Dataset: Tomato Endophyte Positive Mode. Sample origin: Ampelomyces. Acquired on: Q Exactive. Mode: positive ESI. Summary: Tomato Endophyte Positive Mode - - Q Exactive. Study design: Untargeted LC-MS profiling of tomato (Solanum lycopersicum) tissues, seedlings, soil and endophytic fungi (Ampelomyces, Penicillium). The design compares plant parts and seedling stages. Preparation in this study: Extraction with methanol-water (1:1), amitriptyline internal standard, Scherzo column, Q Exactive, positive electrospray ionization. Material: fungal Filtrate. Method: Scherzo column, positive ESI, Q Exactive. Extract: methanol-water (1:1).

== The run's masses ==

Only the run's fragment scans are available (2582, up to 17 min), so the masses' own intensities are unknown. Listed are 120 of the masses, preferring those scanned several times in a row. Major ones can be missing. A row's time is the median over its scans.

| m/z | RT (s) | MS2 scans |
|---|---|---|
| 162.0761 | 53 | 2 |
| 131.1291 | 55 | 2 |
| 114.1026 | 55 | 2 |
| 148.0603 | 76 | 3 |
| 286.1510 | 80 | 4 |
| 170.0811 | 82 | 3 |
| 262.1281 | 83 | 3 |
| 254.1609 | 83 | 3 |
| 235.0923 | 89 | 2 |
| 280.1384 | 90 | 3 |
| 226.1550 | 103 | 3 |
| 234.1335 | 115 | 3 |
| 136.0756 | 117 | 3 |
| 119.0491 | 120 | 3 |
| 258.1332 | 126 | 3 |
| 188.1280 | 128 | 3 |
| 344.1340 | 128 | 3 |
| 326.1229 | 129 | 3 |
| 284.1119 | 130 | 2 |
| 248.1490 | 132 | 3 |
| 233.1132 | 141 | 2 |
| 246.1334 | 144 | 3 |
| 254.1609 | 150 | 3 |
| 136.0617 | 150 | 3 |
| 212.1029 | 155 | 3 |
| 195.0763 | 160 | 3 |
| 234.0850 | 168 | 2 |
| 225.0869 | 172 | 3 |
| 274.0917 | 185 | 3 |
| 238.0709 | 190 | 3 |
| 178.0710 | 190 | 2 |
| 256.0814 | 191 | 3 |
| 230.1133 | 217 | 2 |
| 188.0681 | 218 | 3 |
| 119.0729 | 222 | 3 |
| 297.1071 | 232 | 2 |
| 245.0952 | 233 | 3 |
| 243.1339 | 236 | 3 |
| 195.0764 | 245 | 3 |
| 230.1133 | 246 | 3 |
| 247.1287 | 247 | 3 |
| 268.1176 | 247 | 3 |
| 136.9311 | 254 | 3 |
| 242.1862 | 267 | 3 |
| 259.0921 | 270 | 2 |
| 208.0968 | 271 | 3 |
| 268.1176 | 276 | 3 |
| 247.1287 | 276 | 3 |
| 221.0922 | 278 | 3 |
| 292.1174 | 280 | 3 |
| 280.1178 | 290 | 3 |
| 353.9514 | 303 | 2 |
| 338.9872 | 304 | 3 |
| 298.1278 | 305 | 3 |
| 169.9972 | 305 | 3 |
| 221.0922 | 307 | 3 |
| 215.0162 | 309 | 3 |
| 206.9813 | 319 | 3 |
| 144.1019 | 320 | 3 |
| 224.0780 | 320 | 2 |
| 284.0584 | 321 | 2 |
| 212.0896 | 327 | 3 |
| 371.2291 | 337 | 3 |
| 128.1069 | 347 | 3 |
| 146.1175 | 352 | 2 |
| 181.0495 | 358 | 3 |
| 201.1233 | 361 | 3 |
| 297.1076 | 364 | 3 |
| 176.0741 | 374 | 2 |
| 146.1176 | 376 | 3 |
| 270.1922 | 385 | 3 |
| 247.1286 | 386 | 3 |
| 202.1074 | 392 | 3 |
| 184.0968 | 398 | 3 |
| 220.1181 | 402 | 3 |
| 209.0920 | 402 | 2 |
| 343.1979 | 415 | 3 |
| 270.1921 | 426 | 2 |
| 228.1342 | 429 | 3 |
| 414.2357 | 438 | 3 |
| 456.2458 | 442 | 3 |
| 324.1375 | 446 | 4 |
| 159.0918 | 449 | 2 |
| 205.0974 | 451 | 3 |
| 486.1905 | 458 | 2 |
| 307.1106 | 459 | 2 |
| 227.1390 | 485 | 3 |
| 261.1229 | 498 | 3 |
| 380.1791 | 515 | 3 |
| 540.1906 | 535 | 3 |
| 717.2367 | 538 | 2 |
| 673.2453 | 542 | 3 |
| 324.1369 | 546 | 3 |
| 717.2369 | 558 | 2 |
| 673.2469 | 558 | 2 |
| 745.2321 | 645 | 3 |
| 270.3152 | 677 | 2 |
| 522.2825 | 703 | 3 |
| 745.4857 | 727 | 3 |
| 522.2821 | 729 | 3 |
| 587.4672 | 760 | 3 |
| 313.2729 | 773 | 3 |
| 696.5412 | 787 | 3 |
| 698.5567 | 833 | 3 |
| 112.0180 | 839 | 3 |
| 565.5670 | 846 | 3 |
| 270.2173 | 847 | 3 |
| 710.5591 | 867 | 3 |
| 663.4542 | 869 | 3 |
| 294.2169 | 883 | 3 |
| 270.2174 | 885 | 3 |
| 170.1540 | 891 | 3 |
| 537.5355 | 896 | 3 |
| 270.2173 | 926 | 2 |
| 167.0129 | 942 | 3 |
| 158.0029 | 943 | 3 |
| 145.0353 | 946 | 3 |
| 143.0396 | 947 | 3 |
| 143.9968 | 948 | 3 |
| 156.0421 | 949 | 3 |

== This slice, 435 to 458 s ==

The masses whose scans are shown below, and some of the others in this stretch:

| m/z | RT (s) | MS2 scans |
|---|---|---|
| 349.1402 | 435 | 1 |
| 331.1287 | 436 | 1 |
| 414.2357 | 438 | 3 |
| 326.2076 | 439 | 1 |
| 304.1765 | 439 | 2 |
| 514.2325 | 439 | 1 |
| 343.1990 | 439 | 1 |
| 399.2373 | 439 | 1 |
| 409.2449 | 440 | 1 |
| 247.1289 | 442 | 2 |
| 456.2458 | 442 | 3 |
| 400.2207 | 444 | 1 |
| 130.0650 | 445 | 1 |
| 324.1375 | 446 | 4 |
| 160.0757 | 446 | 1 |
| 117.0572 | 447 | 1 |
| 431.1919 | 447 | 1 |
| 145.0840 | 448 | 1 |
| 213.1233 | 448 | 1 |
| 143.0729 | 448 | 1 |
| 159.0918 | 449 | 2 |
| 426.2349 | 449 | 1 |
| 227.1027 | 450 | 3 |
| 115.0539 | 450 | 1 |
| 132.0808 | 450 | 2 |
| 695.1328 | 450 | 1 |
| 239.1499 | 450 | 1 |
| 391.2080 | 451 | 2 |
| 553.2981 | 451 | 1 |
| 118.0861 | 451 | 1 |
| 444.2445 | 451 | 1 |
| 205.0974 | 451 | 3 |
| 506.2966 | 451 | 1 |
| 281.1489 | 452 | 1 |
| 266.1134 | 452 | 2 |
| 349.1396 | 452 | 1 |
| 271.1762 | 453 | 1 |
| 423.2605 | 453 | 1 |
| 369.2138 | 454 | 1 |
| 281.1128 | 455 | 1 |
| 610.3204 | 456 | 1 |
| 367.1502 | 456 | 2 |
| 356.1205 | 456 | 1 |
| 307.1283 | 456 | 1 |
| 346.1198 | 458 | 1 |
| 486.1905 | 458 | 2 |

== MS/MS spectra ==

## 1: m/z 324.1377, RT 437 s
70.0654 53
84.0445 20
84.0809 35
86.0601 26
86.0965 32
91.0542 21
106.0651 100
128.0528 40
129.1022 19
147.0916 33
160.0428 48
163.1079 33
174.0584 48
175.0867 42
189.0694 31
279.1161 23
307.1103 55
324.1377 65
Tentatively CC1(C)SC(CNC(=O)C(N)c2ccccc2)NC1C(=O)O (C15H21N3O3S, [M+H]+). Likely class: Carboxylic acids and derivatives.
Assigned peaks:
70.0654 C4H8N+
84.0445 C4H6NO+
84.0809 C5H10N+
86.0601 C4H8NO+
86.0965 C5H12N+
91.0542 C7H7+
106.0651 C7H8N+
128.0528 C6H10NS+
129.1022 C6H13N2O+
147.0916 C9H11N2+
160.0428 C6H10NO2S+
163.1079 C6H15N2O3+
174.0584 C7H12NO2S+
175.0867 C10H11N2O+
189.0694 C7H13N2O2S+
279.1161 C14H19N2O2S+ (loss of CH3NO)
307.1103 C15H19N2O3S+ (loss of NH3)
324.1377 precursor
Candidates for C15H21N3O3S [M+H]+, with the chance of each:
CC1(C)SC(CNC(=O)C(N)c2ccccc2)NC1C(=O)O 68%
CC1(C)SC(C(N)C(=O)NCc2ccccc2)NC1C(=O)O 4%
none of these 28%

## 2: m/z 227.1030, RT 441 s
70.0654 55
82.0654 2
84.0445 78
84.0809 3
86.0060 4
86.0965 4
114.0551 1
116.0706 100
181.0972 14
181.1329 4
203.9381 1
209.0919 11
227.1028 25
Neutral formula C10H14N2O4 ([M+H]+); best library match PyroGlu-Pro, SMILES O=C1CCC(C(=O)N2CCCC2C(=O)O)N1.
Assigned peaks:
70.0654 C4H8N+ pyrrolinium (proline/pyrrolidine immonium)
84.0445 C4H6NO+
84.0809 C5H10N+
116.0706 C5H10NO2+
181.0972 C9H13N2O2+ (loss of CH2O2)
209.0919 C10H13N2O3+ (loss of H2O)
227.1028 precursor

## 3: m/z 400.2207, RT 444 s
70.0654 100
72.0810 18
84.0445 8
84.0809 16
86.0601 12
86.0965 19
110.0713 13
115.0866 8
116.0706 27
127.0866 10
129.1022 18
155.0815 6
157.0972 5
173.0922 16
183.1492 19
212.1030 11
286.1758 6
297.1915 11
Likely formula C17H29N5O6 ([M+H]+, ion C17H30N5O6+).
Assigned peaks:
70.0654 C4H8N+
72.0810 C4H10N+
84.0445 C4H6NO+
84.0809 C5H10N+
86.0601 C4H8NO+
86.0965 C5H12N+
110.0713 C5H8N3+
115.0866 C5H11N2O+
116.0706 C5H10NO2+
127.0866 C6H11N2O+
129.1022 C6H13N2O+
155.0815 C7H11N2O2+
157.0972 C7H13N2O2+
173.0922 C7H13N2O3+
183.1492 C10H19N2O+
212.1030 C9H14N3O3+
286.1758 C13H24N3O4+
297.1915 C14H25N4O3+

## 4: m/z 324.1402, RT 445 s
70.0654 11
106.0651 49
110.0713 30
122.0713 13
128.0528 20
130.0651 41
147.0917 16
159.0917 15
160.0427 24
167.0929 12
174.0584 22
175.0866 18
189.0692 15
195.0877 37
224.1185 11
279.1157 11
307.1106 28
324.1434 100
Fragments with one fitting formula: 167.0929 C7H11N4O+, 130.0651 C9H8N+, 122.0713 C6H8N3+, 110.0713 C5H8N3+, 106.0651 C7H8N+, 70.0654 C4H8N+. No confident formula. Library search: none.

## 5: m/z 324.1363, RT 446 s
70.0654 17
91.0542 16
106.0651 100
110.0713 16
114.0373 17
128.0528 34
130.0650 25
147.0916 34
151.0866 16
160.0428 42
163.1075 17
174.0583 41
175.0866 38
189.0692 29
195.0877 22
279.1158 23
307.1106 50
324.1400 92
Precursor loses NH3 to 307.1106, CH3NO to 279.1158. Ranked ion formulas (unconfirmed): C15H22N3O3S+ 0.82. Top candidate: [M+H]+ of C15H21N3O3S. Under C15H22N3O3S+: fragment formulas: 307.1106 C15H19N2O3S+, 279.1158 C14H19N2O2S+, 189.0692 C7H13N2O2S+, 175.0866 C10H11N2O+, 174.0583 C7H12NO2S+, 163.1075 C6H15N2O3+, 160.0428 C6H10NO2S+, 151.0866 C8H11N2O+, 147.0916 C9H11N2+, 130.0650 C9H8N+, 128.0528 C6H10NS+, 114.0373 C5H8NS+, 110.0713 C5H8N3+, 106.0651 C7H8N+, 91.0542 C7H7+, 70.0654 C4H8N+. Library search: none.

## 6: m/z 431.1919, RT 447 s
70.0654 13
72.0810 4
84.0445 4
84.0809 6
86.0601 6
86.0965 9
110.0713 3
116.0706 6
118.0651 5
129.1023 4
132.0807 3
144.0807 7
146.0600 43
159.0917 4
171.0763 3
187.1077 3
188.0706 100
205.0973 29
Tentative composition C19H28N4NaO6+. This ion alone may not settle the call.
Assigned peaks:
70.0654 C4H8N+
84.0809 C5H10N+
86.0601 C4H8NO+
86.0965 C5H12N+
116.0706 C5H10NO2+
118.0651 C8H8N+
144.0807 C10H10N+
146.0600 C9H8NO+
159.0917 C10H11N2+
188.0706 C11H10NO2+
205.0973 C11H13N2O2+

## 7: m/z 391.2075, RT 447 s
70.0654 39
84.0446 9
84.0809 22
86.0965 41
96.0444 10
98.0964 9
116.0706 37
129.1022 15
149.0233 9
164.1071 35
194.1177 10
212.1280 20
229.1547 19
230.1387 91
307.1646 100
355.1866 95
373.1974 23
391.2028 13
Likely formula C17H30N2O8 ([M+H]+, ion C17H31N2O8+). Likely class: Carboxylic acids and derivatives.
Assigned peaks:
70.0654 C4H8N+
84.0446 C4H6NO+
84.0809 C5H10N+
86.0965 C5H12N+
96.0444 C5H6NO+
98.0964 C6H12N+
116.0706 C5H10NO2+
129.1022 C6H13N2O+
149.0233 C8H5O3+
164.1071 C10H14NO+
194.1177 C11H16NO2+
212.1280 C11H18NO3+
229.1547 C11H21N2O3+
230.1387 C11H20NO4+
307.1646 C16H23N2O4+
355.1866 C17H27N2O6+ (loss of 2 H2O)
373.1974 C17H29N2O7+ (loss of H2O)
Candidates for C17H30N2O8 [M+H]+, with the chance of each:
CC(C)CC(NCC(=O)C(O)C(O)C(O)CO)C(=O)N1CCCC1C(=O)O (in silico) 15%
none of these 85%

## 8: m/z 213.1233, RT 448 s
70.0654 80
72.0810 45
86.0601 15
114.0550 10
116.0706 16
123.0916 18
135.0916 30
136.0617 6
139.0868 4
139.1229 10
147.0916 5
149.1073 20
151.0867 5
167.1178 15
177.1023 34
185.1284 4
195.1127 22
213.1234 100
Composition C10H17N2O3+; not identified further. Likely class: Carboxylic acids and derivatives.
Assigned peaks:
70.0654 C4H8N+
72.0810 C4H10N+
86.0601 C4H8NO+
114.0550 C5H8NO2+ (loss of C5H9NO)
116.0706 C5H10NO2+ (loss of C5H7NO)
123.0916 C7H11N2+ (loss of C3H6O3)
135.0916 C8H11N2+ (loss of C2H6O3)
139.0868 C7H11N2O+ (loss of C3H6O2)
139.1229 C8H15N2+ (loss of C2H2O3)
147.0916 C9H11N2+
149.1073 C9H13N2+ (loss of CH2O2 + H2O)
151.0867 C8H11N2O+ (loss of C2H6O2)
167.1178 C9H15N2O+ (loss of CH2O2)
177.1023 C10H13N2O+ (loss of 2 H2O)
185.1284 C9H17N2O2+ (loss of CO)
195.1127 C10H15N2O2+ (loss of H2O)
213.1234 precursor

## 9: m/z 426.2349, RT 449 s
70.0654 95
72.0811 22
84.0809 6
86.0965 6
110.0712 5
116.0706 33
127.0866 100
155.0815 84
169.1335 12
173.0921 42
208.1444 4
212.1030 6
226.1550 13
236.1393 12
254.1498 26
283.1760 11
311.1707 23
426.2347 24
Likely CC(C)C(NC(=O)C1CCCN1C(=O)CN)C(=O)NCC(=O)N1CCCC1C(=O)O or a close isomer (C19H31N5O6, [M+H]+).
Assigned peaks:
70.0654 C4H8N+
72.0811 C4H10N+
84.0809 C5H10N+
86.0965 C5H12N+
110.0712 C5H8N3+
116.0706 C5H10NO2+
127.0866 C6H11N2O+
155.0815 C7H11N2O2+
169.1335 C9H17N2O+
173.0921 C7H13N2O3+
208.1444 C11H18N3O+
212.1030 C9H14N3O3+
226.1550 C11H20N3O2+
236.1393 C12H18N3O2+
254.1498 C12H20N3O3+
283.1760 C13H23N4O3+
311.1707 C14H23N4O4+
426.2347 precursor

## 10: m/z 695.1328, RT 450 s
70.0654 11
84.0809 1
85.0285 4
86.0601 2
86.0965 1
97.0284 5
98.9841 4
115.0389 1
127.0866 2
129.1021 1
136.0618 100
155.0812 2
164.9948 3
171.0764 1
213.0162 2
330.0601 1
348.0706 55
Composition C20H29N10O14P2+; not identified further. Likely class: Purine nucleotides.
Assigned peaks:
70.0654 C4H8N+
97.0284 C5H5O2+
98.9841 H4O4P+
136.0618 C5H6N5+

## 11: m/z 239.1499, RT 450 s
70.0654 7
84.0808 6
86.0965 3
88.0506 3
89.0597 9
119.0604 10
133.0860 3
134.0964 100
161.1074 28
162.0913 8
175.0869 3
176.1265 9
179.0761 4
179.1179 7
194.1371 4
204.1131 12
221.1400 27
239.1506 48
Composition C11H19N4O2+; not identified further.
Assigned peaks:
70.0654 C4H8N+
84.0808 C5H10N+
119.0604 C7H7N2+
134.0964 C9H12N+
161.1074 C10H13N2+ (loss of CH6N2O2)
162.0913 C10H12NO+ (loss of CH7N3O)
179.1179 C10H15N2O+ (loss of CH4N2O)
204.1131 C11H14N3O+ (loss of H2O + NH3)
239.1506 precursor

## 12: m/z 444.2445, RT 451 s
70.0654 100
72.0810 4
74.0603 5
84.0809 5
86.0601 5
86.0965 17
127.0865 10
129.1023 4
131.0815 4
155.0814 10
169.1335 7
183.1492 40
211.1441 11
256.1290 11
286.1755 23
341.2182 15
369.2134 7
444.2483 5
Likely formula C19H33N5O7 ([M+H]+, ion C19H34N5O7+).
Assigned peaks:
70.0654 C4H8N+
72.0810 C4H10N+
74.0603 C3H8NO+
84.0809 C5H10N+
86.0601 C4H8NO+
86.0965 C5H12N+
127.0865 C6H11N2O+
155.0814 C7H11N2O2+
169.1335 C9H17N2O+
183.1492 C10H19N2O+
211.1441 C11H19N2O2+
256.1290 C11H18N3O4+
286.1755 C13H24N3O4+
341.2182 C16H29N4O4+
369.2134 C17H29N4O5+ (loss of C2H5NO2)
444.2483 precursor

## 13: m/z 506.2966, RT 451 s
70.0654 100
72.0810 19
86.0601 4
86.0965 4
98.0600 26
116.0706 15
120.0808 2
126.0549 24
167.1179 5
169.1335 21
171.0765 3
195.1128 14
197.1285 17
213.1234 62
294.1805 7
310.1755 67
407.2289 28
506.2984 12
Likely formula C25H39N5O6 ([M+H]+, ion C25H40N5O6+).
Assigned peaks:
70.0654 C4H8N+
72.0810 C4H10N+
98.0600 C5H8NO+
116.0706 C5H10NO2+
126.0549 C6H8NO2+
167.1179 C9H15N2O+
169.1335 C9H17N2O+
195.1128 C10H15N2O2+
197.1285 C10H17N2O2+
213.1234 C10H17N2O3+
294.1805 C15H24N3O3+
310.1755 C15H24N3O4+
407.2289 C20H31N4O5+ (loss of C5H9NO)
506.2984 precursor
Candidates for C25H39N5O6 [M+H]+, with the chance of each:
CC(C)C(N)C(=O)N1CCCC1C(=O)N1CCCC1C(=O)N1CCCC1C(=O)N1CCCC1C(=O)O (in silico) 20%
CC(C)C(NC(=O)C1CCCN1)C(=O)N1CCCC1C(=O)N1CCCC1C(=O)N1CCCC1C(=O)O (in silico) 3%
none of these 77%

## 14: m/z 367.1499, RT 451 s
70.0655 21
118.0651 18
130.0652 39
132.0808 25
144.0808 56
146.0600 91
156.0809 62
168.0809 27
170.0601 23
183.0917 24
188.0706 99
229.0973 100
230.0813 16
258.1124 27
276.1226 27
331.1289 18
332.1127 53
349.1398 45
Level 3: C17H22N2O7 | [M+H]+ | 1-beta-D-Glucopyranosyl-L-tryptophan or isomer | NC(Cc1cn(C2OC(CO)C(O)C(O)C2O)c2ccccc12)C(=O)O.
Assigned peaks:
118.0651 C8H8N+
130.0652 C9H8N+
132.0808 C9H10N+
144.0808 C10H10N+
146.0600 C9H8NO+
156.0809 C11H10N+
168.0809 C12H10N+
170.0601 C11H8NO+
183.0917 C12H11N2+
188.0706 C11H10NO2+
229.0973 C13H13N2O2+
230.0813 C13H12NO3+
258.1124 C15H16NO3+
276.1226 C15H18NO4+ (loss of C2H5NO3)
332.1127 C17H18NO6+ (loss of H2O + NH3)

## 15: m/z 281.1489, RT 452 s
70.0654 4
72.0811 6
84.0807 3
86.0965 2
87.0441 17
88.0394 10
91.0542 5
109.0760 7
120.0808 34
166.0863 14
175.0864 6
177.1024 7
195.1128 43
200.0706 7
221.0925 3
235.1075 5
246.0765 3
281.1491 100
Tentative composition C14H21N2O4+.
Assigned peaks:
70.0654 C4H8N+
72.0811 C4H10N+
84.0807 C5H10N+
86.0965 C5H12N+
87.0441 C4H7O2+
88.0394 C3H6NO2+
91.0542 C7H7+
109.0760 C6H9N2+
120.0808 C8H10N+
166.0863 C9H12NO2+
175.0864 C10H11N2O+
177.1024 C10H13N2O+
195.1128 C10H15N2O2+ (loss of C4H6O2)
200.0706 C12H10NO2+
221.0925 C11H13N2O3+ (loss of C3H8O)
235.1075 C12H15N2O3+ (loss of C2H6O)
281.1491 precursor

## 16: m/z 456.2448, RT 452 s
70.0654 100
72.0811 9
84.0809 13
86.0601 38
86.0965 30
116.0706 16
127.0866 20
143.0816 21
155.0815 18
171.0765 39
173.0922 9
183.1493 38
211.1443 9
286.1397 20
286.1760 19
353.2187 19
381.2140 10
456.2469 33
Likely formula C20H33N5O7 ([M+H]+, ion C20H34N5O7+).
Assigned peaks:
70.0654 C4H8N+
72.0811 C4H10N+
84.0809 C5H10N+
86.0601 C4H8NO+
86.0965 C5H12N+
116.0706 C5H10NO2+
127.0866 C6H11N2O+
143.0816 C6H11N2O2+
155.0815 C7H11N2O2+
171.0765 C7H11N2O3+
173.0922 C7H13N2O3+
183.1493 C10H19N2O+
211.1443 C11H19N2O2+
286.1397 C12H20N3O5+
286.1760 C13H24N3O4+
353.2187 C17H29N4O4+
381.2140 C18H29N4O5+ (loss of C2H5NO2)
456.2469 precursor

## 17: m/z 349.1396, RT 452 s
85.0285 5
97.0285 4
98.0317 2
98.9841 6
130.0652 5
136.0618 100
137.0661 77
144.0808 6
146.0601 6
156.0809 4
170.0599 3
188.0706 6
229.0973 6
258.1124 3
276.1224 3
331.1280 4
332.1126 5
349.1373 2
Elutes with scan 14, and together they fit one molecule, C17H22N2O7, as [M+H]+ there and [M+H-H2O]+ here. That would make the ion C17H21N2O6+.

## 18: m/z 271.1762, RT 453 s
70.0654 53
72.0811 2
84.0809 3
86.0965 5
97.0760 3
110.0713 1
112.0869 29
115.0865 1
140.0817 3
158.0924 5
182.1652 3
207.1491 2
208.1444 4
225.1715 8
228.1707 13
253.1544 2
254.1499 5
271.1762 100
Composition C12H23N4O3+; not identified further.
Assigned peaks:
70.0654 C4H8N+
84.0809 C5H10N+
86.0965 C5H12N+
97.0760 C5H9N2+
112.0869 C5H10N3+
140.0817 C6H10N3O+
158.0924 C6H12N3O2+
182.1652 C10H20N3+ (loss of C2H3NO3)
208.1444 C11H18N3O+ (loss of CH5NO2)
225.1715 C11H21N4O+ (loss of CH2O2)
228.1707 C11H22N3O2+ (loss of HNCO)
254.1499 C12H20N3O3+ (loss of NH3)
271.1762 precursor

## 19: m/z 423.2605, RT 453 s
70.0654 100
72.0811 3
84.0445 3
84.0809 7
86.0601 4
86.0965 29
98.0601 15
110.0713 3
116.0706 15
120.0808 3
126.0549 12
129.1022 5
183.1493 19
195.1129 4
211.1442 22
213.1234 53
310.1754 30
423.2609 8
Likely formula C21H34N4O5 ([M+H]+, ion C21H35N4O5+).
Assigned peaks:
70.0654 C4H8N+
84.0809 C5H10N+
86.0601 C4H8NO+
86.0965 C5H12N+
98.0601 C5H8NO+
116.0706 C5H10NO2+
126.0549 C6H8NO2+
129.1022 C6H13N2O+
183.1493 C10H19N2O+
195.1129 C10H15N2O2+
211.1442 C11H19N2O2+
213.1234 C10H17N2O3+
310.1754 C15H24N3O4+
423.2609 precursor
Candidates for C21H34N4O5 [M+H]+, with the chance of each:
CC(C)CC(N)C(=O)N1CCCC1C(=O)N1CCCC1C(=O)N1CCCC1C(=O)O (in silico) 12%
CCC(C)C(N)C(=O)N1CCCC1C(=O)N1CCCC1C(=O)N1CCCC1C(=O)O (in silico) 9%
none of these 79%

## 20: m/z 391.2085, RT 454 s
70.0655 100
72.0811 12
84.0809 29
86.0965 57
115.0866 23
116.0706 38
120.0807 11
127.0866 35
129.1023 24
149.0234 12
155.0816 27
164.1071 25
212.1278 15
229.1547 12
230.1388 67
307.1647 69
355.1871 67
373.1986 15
Precursor loses H2O to 373.1986, 2 H2O to 355.1871. Ranked ion formulas (unconfirmed): C18H27N6O4+ 0.53; C17H31N2O8+ 0.11. Top candidate: [M+H]+ of C18H26N6O4. Under C18H27N6O4+: peaks explained: 373.1986 C18H25N6O3+, 355.1871 C18H23N6O2+, 307.1647 C16H23N2O4+, 230.1388 C11H20NO4+, 229.1547 C11H21N2O3+, 212.1278 C11H18NO3+, 164.1071 C10H14NO+, 155.0816 C7H11N2O2+, 149.0234 C8H5O3+, 129.1023 C6H13N2O+, 127.0866 C6H11N2O+, 120.0807 C8H10N+, 116.0706 C5H10NO2+, 115.0866 C5H11N2O+, 86.0965 C5H12N+, 84.0809 C5H10N+, 72.0811 C4H10N+, 70.0655 C4H8N+. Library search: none.

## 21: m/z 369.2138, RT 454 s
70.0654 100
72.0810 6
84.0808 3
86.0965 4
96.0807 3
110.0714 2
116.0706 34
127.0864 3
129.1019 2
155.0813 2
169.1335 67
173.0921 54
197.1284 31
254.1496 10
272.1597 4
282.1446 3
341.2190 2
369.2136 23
Likely Pro-Val-Gly-Pro, CC(C)C(NC(=O)C1CCCN1)C(=O)NCC(=O)N1CCCC1C(=O)O or a close isomer (C17H28N4O5, [M+H]+). Likely class: Polypeptides.
Assigned peaks:
70.0654 C4H8N+
72.0810 C4H10N+
86.0965 C5H12N+
116.0706 C5H10NO2+
169.1335 C9H17N2O+
173.0921 C7H13N2O3+
197.1284 C10H17N2O2+
254.1496 C12H20N3O3+
272.1597 C12H22N3O4+ (loss of C5H7NO)
369.2136 precursor

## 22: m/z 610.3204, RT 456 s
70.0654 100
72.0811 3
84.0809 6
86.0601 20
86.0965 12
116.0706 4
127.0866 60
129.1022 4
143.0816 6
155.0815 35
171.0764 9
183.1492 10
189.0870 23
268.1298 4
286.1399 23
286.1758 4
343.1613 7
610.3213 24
Likely formula C27H43N7O9 ([M+H]+, ion C27H44N7O9+).
Assigned peaks:
70.0654 C4H8N+
84.0809 C5H10N+
86.0601 C4H8NO+
86.0965 C5H12N+
116.0706 C5H10NO2+
127.0866 C6H11N2O+
129.1022 C6H13N2O+
143.0816 C6H11N2O2+
155.0815 C7H11N2O2+
171.0764 C7H11N2O3+
183.1492 C10H19N2O+
189.0870 C7H13N2O4+
286.1758 C13H24N3O4+
343.1613 C14H23N4O6+
610.3213 precursor
Candidates for C27H43N7O9 [M+H]+, with the chance of each:
CC(C)CC(NC(=O)C1CCCN1C(=O)CNC(=O)C1CC(O)CN1C(=O)C1CCCN1C(=O)CN)C(=O)NCC(=O)O (in silico) 18%
none of these 82%

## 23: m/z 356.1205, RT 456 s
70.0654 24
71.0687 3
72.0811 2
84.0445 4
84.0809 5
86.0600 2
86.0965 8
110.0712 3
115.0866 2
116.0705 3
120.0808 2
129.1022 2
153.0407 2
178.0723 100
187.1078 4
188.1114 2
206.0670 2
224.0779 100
Likely formula C13H17N5O7 ([M+H]+, ion C13H18N5O7+). Likely class: Purine nucleosides.
Assigned peaks:
70.0654 C4H8N+
84.0809 C5H10N+
86.0965 C5H12N+
178.0723 C7H8N5O+
187.1078 C8H15N2O3+
224.0779 C8H10N5O3+
Candidates for C13H17N5O7 [M+H]+, with the chance of each:
CC(Nc1nc(O)c2ncn(C3OC(CO)C(O)C3O)c2n1)C(=O)O 39%
CC(C(=O)O)C12N=CN(C3OC(CO)C(O)C3O)C1=NC(=N)NC2=O 4%
none of these 57%

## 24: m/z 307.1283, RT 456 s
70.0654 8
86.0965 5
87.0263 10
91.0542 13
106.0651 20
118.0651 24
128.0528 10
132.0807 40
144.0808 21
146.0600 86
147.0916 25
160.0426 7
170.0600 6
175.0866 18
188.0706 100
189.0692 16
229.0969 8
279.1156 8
Likely formula C15H18N2O5 ([M+H]+, ion C15H19N2O5+).
Assigned peaks:
70.0654 C4H8N+
86.0965 C5H12N+
91.0542 C7H7+
106.0651 C7H8N+
118.0651 C8H8N+
132.0807 C9H10N+
144.0808 C10H10N+
146.0600 C9H8NO+
147.0916 C9H11N2+
170.0600 C11H8NO+
175.0866 C10H11N2O+
188.0706 C11H10NO2+
229.0969 C13H13N2O2+ (loss of C2H6O3)

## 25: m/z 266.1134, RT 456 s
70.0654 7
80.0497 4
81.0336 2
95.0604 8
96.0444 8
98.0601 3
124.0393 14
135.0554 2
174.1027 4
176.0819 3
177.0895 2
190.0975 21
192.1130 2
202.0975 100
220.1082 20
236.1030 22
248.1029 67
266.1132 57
Likely formula C12H15N3O4 ([M+H]+, ion C12H16N3O4+).
Assigned peaks:
70.0654 C4H8N+
80.0497 C5H6N+
95.0604 C5H7N2+
96.0444 C5H6NO+
124.0393 C6H6NO2+
174.1027 C10H12N3+ (loss of C2H4O4)
190.0975 C10H12N3O+ (loss of C2H4O3)
202.0975 C11H12N3O+ (loss of CH2O2 + H2O)
220.1082 C11H14N3O2+ (loss of CH2O2)
236.1030 C11H14N3O3+ (loss of CH2O)
248.1029 C12H14N3O3+ (loss of H2O)
266.1132 precursor

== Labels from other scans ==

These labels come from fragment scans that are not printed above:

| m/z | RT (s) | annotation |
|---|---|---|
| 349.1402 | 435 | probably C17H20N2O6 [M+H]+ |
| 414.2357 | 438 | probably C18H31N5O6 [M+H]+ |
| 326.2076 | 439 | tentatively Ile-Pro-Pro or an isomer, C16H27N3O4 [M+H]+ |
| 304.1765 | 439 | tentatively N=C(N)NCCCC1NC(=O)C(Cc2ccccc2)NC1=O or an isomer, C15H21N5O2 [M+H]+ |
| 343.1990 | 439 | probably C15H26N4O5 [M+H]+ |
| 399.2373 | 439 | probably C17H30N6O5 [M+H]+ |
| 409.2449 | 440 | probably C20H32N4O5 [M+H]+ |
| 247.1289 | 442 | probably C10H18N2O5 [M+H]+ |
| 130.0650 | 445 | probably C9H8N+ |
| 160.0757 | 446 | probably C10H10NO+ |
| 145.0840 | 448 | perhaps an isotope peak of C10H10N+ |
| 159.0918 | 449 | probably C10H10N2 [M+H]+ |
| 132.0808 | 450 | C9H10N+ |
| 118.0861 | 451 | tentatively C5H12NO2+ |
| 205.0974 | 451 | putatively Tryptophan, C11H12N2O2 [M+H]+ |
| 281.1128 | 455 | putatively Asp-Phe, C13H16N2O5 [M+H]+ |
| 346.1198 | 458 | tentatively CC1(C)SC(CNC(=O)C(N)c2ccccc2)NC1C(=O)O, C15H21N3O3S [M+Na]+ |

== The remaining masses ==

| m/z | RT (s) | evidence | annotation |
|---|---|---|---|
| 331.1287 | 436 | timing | probably [M+H-H2O]+ of the molecule that gives 349.1402 (C17H20N2O6) |
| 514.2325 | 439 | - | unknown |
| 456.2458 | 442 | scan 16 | probably C20H33N5O7 [M+H]+ |
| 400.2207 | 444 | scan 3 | probably C17H29N5O6 [M+H]+ |
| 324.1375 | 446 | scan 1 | tentatively CC1(C)SC(CNC(=O)C(N)c2ccccc2)NC1C(=O)O, C15H21N3O3S [M+H]+ |
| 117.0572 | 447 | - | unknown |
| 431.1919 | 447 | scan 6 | tentatively C19H28N4NaO6+ |
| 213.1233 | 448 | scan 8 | C10H17N2O3+ |
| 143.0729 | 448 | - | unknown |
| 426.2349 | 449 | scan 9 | likely CC(C)C(NC(=O)C1CCCN1C(=O)CN)C(=O)NCC(=O)N1CCCC1C(=O)O or an isomer, C19H31N5O6 [M+H]+ |
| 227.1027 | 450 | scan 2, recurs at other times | putatively PyroGlu-Pro, C10H14N2O4 [M+H]+ (perhaps background, or a peak's tail) |
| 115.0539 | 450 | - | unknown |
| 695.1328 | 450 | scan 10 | C20H29N10O14P2+ |
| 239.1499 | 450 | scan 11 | C11H19N4O2+ |
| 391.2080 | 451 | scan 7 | probably C17H30N2O8 [M+H]+ |
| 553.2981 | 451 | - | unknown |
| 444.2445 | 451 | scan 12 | probably C19H33N5O7 [M+H]+ |
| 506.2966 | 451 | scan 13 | probably C25H39N5O6 [M+H]+ |
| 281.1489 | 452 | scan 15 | tentatively C14H21N2O4+ |
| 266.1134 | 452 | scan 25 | probably C12H15N3O4 [M+H]+ |
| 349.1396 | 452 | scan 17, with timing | probably [M+H-H2O]+ of the molecule that gives 367.1502 (tentatively 1-beta-D-Glucopyranosyl-L-tryptophan or an isomer) |
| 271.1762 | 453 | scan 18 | C12H23N4O3+ |
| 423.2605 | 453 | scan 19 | probably C21H34N4O5 [M+H]+ |
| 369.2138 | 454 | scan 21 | likely Pro-Val-Gly-Pro or an isomer, C17H28N4O5 [M+H]+ |
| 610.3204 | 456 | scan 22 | probably C27H43N7O9 [M+H]+ |
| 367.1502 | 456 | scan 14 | tentatively 1-beta-D-Glucopyranosyl-L-tryptophan or an isomer, C17H22N2O7 [M+H]+ |
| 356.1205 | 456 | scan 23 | probably C13H17N5O7 [M+H]+ |
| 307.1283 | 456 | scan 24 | probably C15H18N2O5 [M+H]+ |
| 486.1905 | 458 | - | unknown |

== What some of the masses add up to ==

- At 435 s, 2 masses probably come from one molecule, C17H20N2O6: 349.1402 [M+H]+ and 331.1287 [M+H-H2O]+.
- At 456 s, 2 masses probably come from one molecule, tentatively 1-beta-D-Glucopyranosyl-L-tryptophan or an isomer (C17H22N2O7): 367.1502 [M+H]+ and 349.1396 [M+H-H2O]+.